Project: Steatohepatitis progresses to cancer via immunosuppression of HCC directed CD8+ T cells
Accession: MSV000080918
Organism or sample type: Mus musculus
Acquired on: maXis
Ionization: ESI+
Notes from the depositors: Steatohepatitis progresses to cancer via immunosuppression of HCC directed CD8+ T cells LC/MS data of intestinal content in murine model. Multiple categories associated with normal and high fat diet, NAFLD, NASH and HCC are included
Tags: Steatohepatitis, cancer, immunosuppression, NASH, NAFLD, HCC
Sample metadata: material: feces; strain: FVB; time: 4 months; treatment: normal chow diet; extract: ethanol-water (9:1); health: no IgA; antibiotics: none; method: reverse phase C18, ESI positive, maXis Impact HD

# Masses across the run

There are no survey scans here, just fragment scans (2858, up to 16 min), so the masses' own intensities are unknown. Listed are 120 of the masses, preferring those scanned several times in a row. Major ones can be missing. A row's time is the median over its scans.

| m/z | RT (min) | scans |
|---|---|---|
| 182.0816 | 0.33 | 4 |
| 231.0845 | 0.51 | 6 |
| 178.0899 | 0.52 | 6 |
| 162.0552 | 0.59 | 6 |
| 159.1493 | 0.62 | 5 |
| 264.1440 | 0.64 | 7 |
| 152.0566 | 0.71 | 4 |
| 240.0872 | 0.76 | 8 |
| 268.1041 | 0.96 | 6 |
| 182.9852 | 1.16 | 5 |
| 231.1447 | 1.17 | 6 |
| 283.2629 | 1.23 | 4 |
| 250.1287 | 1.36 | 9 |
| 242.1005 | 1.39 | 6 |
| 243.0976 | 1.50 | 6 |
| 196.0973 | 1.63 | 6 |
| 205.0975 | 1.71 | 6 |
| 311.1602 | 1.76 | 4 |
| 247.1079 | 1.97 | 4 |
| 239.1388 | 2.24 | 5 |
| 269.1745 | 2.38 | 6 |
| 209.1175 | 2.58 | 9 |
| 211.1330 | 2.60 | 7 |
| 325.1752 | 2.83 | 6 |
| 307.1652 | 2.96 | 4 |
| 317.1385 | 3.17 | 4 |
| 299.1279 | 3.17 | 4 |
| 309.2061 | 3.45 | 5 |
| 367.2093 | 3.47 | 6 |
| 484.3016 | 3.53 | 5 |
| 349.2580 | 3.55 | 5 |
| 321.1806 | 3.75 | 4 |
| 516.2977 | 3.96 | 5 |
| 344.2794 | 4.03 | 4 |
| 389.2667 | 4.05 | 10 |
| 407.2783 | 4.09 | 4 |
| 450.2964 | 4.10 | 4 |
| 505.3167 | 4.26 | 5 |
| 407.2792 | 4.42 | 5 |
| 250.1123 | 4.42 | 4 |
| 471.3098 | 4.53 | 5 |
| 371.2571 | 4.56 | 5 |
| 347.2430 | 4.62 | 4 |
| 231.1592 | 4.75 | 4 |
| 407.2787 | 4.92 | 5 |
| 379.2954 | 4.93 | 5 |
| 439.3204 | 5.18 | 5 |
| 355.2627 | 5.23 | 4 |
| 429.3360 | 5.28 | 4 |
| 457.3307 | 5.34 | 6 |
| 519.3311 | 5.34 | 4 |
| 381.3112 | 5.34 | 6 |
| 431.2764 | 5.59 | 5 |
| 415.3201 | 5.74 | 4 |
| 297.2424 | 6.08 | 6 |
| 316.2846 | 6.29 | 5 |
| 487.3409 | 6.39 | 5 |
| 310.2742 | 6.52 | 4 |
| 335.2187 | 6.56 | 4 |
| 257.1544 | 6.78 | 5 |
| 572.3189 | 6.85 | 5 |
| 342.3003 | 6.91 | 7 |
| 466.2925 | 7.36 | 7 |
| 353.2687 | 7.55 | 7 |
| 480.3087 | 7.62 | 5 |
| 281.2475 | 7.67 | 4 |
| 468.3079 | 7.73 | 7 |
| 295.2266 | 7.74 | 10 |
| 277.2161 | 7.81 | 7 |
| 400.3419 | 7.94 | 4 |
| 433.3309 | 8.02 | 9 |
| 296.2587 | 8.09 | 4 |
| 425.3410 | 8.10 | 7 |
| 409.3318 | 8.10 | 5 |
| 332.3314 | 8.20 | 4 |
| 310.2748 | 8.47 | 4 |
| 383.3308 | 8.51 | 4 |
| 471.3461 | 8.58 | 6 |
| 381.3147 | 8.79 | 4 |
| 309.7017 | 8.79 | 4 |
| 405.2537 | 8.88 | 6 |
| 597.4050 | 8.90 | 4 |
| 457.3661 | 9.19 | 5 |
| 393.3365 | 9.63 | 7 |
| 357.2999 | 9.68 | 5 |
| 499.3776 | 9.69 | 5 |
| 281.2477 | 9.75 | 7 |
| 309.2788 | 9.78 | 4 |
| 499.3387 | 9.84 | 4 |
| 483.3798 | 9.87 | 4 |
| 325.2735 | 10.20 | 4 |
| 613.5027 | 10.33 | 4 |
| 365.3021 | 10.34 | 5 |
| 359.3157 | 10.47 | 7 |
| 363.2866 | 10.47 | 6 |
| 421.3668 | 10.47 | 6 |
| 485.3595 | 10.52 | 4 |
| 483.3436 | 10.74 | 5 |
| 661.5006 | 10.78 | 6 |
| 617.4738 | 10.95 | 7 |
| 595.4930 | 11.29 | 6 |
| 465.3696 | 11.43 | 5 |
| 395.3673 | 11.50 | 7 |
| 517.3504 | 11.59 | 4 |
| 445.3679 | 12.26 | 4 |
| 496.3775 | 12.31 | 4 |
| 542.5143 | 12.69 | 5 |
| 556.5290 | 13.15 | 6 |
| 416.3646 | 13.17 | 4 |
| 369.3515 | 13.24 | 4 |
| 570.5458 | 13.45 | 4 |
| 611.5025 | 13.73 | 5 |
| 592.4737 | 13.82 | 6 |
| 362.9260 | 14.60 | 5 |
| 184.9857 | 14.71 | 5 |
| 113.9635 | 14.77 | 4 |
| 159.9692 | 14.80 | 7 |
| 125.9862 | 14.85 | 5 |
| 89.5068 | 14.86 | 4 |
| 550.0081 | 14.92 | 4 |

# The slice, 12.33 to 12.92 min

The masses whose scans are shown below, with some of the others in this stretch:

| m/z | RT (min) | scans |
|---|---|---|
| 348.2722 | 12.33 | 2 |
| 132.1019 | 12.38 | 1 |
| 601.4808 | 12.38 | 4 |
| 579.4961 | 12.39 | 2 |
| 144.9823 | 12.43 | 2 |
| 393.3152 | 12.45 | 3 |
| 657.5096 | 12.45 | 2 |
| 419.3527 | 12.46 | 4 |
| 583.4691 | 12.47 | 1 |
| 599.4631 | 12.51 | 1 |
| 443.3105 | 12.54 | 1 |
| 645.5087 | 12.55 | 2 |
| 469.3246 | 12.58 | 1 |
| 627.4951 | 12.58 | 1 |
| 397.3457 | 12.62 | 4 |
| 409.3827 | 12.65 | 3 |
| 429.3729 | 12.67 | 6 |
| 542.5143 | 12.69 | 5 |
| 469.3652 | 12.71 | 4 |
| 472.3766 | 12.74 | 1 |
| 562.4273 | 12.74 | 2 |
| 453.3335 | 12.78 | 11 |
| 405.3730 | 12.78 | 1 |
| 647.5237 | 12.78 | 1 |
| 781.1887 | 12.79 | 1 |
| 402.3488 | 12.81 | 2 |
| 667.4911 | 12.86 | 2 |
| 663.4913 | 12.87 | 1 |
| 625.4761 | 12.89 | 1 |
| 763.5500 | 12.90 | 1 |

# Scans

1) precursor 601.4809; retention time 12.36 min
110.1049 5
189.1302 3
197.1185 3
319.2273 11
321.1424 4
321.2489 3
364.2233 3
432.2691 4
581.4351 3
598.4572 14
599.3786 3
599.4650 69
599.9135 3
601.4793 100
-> The ion is C36H66NaO5+. This ion alone may not settle the call.

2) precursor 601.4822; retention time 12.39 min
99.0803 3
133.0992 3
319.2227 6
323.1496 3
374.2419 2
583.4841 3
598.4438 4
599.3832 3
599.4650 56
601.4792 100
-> The ion is C36H66NaO5+. This ion alone may not settle the call.

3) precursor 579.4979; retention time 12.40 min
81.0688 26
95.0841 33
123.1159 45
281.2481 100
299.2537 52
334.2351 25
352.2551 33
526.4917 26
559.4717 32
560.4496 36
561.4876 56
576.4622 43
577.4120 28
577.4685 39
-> Best ion formula, uncertain: C36H67O5+.

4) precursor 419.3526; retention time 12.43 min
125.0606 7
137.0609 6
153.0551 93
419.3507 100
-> Best ion formula, uncertain: C27H47O3+. A better scan would help confirm this. Estimated probability 0.86.
Peaks: 125.0606 C7H9O2+ | 153.0551 C8H9O3+ | 419.3507 C27H47O3+ (precursor)

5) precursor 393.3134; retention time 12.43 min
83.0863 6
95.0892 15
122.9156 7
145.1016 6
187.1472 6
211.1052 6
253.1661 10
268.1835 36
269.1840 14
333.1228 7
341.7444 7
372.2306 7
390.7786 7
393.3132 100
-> Best ion formula, uncertain: C28H41O+. A better scan would help confirm this.

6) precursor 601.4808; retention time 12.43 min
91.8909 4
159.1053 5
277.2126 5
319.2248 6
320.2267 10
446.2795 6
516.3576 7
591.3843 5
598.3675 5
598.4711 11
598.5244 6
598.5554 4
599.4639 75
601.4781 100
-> The ion is C36H66NaO5+. This ion alone may not settle the call.

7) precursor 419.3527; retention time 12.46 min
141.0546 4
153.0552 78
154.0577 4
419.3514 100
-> Best ion formula, uncertain: C27H47O3+. A better scan would help confirm this. Estimated probability 0.84.
Peaks: 141.0546 C7H9O3+ | 153.0552 C8H9O3+ | 419.3514 C27H47O3+ (precursor)

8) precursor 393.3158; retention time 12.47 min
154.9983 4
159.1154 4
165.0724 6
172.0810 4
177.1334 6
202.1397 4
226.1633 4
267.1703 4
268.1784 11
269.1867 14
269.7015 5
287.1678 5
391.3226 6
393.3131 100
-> Best ion formula, uncertain: C28H41O+. A better scan would help confirm this.

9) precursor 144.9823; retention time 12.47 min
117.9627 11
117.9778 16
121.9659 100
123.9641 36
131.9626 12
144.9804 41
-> Reads as inorganic or metal-containing ion. Estimated probability 0.80.

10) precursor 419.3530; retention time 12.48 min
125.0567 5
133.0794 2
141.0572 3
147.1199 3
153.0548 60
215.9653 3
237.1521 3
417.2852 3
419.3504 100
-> Best ion formula, uncertain: C27H47O3+. A better scan would help confirm this. Estimated probability 0.84.
Peaks: 153.0548 C8H9O3+ | 419.3504 C27H47O3+ (precursor)

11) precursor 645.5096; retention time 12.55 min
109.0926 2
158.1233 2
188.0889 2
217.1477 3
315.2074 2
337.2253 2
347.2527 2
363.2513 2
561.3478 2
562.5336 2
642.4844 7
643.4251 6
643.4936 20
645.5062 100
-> Best ion formula, uncertain: C40H69O6+. A better scan would help confirm this.

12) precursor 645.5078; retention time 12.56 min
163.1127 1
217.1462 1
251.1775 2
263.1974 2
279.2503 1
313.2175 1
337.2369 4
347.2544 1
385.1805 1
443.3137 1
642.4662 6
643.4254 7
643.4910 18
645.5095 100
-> Best ion formula, uncertain: C40H69O6+.

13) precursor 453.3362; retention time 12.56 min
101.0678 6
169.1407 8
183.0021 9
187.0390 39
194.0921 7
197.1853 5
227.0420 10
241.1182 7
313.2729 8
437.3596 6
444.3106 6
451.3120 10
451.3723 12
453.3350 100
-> Best ion formula, uncertain: C30H45O3+.

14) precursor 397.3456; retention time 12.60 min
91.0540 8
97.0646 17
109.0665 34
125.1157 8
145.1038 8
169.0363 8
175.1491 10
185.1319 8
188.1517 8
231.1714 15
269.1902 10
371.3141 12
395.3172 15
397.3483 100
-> Best ion formula, uncertain: C28H45O+.

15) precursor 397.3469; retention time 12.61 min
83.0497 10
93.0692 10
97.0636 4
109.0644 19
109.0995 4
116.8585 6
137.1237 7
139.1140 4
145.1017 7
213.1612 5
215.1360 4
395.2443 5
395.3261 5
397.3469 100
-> Best ion formula, uncertain: C28H45O+.

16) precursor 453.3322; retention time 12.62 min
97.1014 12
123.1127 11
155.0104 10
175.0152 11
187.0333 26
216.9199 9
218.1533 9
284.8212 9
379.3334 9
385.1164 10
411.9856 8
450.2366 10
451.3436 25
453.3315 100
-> Mass differences fit C2H2O3 to 379.3334. By mass alone: 97.1014 C7H13+.

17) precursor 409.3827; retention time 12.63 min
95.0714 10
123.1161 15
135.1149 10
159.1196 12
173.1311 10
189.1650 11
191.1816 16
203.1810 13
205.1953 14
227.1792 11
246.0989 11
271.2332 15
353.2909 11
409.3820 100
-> Best ion formula, uncertain: C30H49+.

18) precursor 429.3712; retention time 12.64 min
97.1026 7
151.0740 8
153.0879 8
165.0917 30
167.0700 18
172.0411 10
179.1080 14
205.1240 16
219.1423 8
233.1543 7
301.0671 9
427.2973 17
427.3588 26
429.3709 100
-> The ion is C29H49O2+. A better scan would help confirm this.

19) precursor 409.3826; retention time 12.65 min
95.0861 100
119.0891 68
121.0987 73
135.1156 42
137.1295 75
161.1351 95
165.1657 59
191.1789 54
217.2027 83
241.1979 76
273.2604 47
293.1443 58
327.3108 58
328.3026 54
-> By mass alone: 95.0861 C7H11+.

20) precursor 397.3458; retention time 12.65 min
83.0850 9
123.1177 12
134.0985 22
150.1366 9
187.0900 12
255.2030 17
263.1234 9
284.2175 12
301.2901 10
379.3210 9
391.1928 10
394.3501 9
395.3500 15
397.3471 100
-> Best ion formula, uncertain: C28H45O+. A better scan would help confirm this.

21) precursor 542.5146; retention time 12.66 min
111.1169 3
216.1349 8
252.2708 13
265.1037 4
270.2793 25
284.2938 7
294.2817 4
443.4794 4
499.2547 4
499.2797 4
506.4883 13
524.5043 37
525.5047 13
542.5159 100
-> C33H68NO4+; most likely C33H67NO4 as [M+H]+. No structure assigned. Estimated probability 0.95. Likely class: Sphingolipids.
Peaks: 111.1169 C8H15+ | 270.2793 C17H36NO+ | 284.2938 C18H38NO+ | 524.5043 C33H66NO3+ loss of H2O | 542.5159 C33H68NO4+ (precursor)

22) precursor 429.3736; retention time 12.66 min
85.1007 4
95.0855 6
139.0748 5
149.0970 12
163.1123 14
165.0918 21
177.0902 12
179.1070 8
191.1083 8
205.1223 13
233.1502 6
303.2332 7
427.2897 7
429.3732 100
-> The ion is C29H49O2+. A better scan would help confirm this. Estimated probability 0.96.
Peaks: 85.1007 C6H13+ | 95.0855 C7H11+ | 139.0748 C8H11O2+ | 149.0970 C10H13O+ | 163.1123 C11H15O+ | 165.0918 C10H13O2+ | 177.0902 C11H13O2+ | 179.1070 C11H15O2+ | 205.1223 C13H17O2+ | 303.2332 C20H31O2+ loss of C9H18 | 429.3732 C29H49O2+ (precursor)

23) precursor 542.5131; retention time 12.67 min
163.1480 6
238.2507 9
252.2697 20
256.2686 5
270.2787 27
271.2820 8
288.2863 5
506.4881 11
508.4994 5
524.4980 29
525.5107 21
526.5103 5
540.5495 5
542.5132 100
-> The ion is C33H68NO4+.

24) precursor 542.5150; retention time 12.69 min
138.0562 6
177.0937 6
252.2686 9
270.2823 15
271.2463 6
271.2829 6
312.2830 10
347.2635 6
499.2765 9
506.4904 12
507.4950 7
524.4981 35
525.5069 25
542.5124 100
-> The ion is C33H68NO4+.

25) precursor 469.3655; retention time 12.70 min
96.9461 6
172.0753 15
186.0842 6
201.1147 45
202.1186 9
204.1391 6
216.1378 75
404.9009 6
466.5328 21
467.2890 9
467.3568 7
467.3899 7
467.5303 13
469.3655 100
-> No confident match or formula.

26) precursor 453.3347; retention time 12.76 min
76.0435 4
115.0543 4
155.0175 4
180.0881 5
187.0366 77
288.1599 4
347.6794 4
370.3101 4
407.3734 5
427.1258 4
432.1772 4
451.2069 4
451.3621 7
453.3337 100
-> Best ion formula, uncertain: C30H45O3+. A better scan would help confirm this.

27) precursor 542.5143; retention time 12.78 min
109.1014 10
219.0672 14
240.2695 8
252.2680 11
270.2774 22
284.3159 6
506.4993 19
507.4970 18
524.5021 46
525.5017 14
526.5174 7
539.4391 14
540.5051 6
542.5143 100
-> C33H68NO4+; most likely C33H67NO4 as [M+H]+. No structure assigned.

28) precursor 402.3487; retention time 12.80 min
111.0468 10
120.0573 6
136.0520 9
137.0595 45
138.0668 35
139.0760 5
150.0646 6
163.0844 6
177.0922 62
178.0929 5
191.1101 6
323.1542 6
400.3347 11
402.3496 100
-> By mass alone: 139.0760 C8H11O2+.

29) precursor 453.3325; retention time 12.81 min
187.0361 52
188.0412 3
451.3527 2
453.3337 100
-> Best ion formula, uncertain: C28H46NaO3+. This ion alone may not settle the call. Estimated probability 0.51.
Peaks: 187.0361 C9H8NaO3+ | 453.3337 C28H46NaO3+ (precursor)

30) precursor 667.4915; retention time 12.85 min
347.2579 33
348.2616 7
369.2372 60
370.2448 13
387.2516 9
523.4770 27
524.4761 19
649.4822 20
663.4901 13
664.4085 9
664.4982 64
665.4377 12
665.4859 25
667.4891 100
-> Best ion formula, uncertain: C40H68NaO6+. This ion alone may not settle the call.

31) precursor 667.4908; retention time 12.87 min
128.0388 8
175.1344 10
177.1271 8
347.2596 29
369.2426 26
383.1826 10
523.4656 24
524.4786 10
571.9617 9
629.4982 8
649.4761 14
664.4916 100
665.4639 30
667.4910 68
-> Best ion formula, uncertain: C40H68NaO6+. This ion alone may not settle the call.

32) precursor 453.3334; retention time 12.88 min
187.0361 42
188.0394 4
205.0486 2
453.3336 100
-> Best ion formula, uncertain: C28H46NaO3+. Estimated probability 0.58.
Structure candidates for C28H46O3 [M+Na]+, most likely first: Cc1c(O)cc2c(c1C=O)OC(C)(CCCC(C)CCCC(C)CCCC(C)C)CC2 (11%) | Cc1cc(O)c(C=O)c2c1OC(C)(CCCC(C)CCCC(C)CCCC(C)C)CC2 (10%) | CC(=O)c1c(O)ccc2c1OC(C)(CCCC(C)CCCC(C)CCCC(C)C)CC2 (6%) | CC(=O)c1cc2c(cc1O)OC(C)(CCCC(C)CCCC(C)CCCC(C)C)CC2 (4%) | none of these (69%)
Peaks: 187.0361 C9H8NaO3+ | 453.3336 C28H46NaO3+ (precursor)

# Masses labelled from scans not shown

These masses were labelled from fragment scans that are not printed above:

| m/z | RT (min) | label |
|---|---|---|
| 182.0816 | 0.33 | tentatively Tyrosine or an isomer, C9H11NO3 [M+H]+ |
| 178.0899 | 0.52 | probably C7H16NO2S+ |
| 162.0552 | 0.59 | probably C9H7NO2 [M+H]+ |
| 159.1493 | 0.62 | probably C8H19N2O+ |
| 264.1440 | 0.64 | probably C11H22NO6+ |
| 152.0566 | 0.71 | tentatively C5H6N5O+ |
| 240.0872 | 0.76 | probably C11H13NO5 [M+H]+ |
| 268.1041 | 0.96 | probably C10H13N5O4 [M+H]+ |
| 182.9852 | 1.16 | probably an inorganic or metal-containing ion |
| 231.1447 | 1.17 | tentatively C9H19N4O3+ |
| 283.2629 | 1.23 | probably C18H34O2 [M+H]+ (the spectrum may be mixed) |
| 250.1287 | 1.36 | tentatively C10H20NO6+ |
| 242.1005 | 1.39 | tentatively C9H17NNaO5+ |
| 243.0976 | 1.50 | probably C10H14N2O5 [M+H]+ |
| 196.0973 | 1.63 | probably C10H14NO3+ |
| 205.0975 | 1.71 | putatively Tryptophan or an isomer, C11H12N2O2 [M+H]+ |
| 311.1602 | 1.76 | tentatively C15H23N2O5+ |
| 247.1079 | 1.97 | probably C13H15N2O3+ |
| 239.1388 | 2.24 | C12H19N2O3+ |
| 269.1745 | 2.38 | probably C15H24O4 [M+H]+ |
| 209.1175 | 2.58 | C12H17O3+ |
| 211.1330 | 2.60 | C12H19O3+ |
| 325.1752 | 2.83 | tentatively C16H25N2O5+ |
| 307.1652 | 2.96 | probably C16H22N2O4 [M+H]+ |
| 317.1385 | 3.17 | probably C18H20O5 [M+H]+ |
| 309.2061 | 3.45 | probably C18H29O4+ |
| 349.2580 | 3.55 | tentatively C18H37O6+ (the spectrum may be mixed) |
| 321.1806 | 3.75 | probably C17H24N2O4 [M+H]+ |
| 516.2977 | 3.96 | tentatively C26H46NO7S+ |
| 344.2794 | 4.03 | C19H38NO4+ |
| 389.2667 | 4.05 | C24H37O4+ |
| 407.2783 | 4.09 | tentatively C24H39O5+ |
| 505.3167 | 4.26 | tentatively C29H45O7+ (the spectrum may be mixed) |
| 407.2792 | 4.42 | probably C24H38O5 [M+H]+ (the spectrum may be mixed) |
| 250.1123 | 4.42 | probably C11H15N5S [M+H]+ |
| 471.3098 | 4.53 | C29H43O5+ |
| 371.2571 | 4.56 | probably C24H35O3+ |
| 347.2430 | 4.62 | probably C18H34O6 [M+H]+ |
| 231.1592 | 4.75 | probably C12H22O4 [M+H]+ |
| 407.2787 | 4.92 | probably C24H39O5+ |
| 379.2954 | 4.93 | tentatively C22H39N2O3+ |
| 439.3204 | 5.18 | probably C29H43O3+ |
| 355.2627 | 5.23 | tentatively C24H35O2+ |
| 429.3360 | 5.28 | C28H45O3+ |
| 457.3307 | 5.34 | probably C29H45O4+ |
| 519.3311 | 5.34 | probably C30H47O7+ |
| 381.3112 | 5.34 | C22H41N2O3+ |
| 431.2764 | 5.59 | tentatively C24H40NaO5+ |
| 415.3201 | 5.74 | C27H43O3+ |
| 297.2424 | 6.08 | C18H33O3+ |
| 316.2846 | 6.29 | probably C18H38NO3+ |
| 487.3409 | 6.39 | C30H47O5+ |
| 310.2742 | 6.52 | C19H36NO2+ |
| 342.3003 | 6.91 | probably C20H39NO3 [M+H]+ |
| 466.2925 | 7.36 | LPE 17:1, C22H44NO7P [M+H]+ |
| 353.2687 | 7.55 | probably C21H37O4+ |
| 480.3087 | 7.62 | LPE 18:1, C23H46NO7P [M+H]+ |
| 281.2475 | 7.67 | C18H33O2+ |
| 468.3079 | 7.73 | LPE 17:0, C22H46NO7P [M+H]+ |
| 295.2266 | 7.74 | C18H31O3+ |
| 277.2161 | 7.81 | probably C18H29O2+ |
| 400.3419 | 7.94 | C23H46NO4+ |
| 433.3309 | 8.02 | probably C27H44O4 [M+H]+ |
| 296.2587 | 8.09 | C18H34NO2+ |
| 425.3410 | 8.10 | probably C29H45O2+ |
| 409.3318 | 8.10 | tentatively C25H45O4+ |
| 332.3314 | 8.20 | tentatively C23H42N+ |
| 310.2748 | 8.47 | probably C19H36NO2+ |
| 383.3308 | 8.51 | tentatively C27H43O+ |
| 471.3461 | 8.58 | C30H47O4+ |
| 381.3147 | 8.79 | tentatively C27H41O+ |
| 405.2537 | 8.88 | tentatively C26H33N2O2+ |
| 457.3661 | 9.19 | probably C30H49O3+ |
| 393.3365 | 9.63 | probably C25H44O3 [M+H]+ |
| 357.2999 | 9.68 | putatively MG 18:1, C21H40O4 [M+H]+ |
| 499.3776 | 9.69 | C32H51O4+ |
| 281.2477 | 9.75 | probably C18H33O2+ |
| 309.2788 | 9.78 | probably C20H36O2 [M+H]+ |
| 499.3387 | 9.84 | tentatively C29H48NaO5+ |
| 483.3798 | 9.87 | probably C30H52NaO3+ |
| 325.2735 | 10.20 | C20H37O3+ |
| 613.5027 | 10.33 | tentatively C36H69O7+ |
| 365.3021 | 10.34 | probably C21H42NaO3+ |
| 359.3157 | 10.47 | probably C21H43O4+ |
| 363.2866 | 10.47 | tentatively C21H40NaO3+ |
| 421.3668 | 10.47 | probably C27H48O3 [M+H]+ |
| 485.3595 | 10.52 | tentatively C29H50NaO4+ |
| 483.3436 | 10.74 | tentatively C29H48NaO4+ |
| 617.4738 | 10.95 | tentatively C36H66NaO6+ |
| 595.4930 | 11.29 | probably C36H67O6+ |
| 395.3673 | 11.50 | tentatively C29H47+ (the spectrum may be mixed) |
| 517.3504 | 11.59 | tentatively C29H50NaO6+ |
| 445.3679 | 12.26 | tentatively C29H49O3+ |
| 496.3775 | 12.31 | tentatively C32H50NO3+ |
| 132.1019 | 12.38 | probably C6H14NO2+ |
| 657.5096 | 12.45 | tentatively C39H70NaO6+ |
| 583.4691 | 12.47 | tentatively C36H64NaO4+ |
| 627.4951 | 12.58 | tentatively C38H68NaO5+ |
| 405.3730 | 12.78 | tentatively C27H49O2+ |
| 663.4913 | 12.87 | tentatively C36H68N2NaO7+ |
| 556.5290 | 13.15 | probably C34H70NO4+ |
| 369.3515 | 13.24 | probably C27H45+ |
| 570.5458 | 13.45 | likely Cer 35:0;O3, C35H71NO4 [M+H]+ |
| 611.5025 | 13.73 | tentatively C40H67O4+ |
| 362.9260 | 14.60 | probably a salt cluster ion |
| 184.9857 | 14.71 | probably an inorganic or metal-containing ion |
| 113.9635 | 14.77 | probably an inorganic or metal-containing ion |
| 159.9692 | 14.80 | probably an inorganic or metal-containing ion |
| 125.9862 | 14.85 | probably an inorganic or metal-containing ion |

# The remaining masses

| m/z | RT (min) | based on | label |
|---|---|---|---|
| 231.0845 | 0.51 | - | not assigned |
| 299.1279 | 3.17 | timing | probably [M+H-H2O]+ of the molecule that gives 317.1385 (C18H20O5) |
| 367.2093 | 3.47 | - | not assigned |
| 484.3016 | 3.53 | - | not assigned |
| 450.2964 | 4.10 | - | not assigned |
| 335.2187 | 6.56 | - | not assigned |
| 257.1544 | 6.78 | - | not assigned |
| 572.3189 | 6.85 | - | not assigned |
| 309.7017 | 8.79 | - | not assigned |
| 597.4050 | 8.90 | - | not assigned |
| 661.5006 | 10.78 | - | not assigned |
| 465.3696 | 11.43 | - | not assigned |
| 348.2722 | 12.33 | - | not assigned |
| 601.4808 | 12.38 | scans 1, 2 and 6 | probably C36H66NaO5+ |
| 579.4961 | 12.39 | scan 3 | tentatively C36H67O5+ |
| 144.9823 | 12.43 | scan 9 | probably an inorganic or metal-containing ion |
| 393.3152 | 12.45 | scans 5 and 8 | tentatively C28H41O+ |
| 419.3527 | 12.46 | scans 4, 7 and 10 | tentatively C27H47O3+ |
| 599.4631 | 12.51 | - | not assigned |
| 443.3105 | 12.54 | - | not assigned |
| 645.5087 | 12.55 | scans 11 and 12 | tentatively C40H69O6+ |
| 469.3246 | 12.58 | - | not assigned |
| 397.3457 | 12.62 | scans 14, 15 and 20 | tentatively C28H45O+ |
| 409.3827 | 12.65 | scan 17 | tentatively C30H49+ |
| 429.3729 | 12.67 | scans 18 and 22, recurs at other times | probably C29H49O2+ (perhaps background, or a peak's tail) |
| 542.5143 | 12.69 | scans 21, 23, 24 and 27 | probably C33H67NO4 [M+H]+ |
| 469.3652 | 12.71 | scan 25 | not assigned |
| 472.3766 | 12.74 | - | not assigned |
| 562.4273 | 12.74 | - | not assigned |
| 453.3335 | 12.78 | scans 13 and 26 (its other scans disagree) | tentatively C30H45O3+ |
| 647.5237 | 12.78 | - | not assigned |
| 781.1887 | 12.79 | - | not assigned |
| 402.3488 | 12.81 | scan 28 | not assigned |
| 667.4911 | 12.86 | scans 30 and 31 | tentatively C40H68NaO6+ |
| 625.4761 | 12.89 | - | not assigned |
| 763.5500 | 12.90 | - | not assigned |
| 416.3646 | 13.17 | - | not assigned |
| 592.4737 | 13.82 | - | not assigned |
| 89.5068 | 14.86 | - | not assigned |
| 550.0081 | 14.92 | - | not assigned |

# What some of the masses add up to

- At 3.17 min, 2 masses probably come from one molecule, C18H20O5: 317.1385 [M+H]+ and 299.1279 [M+H-H2O]+.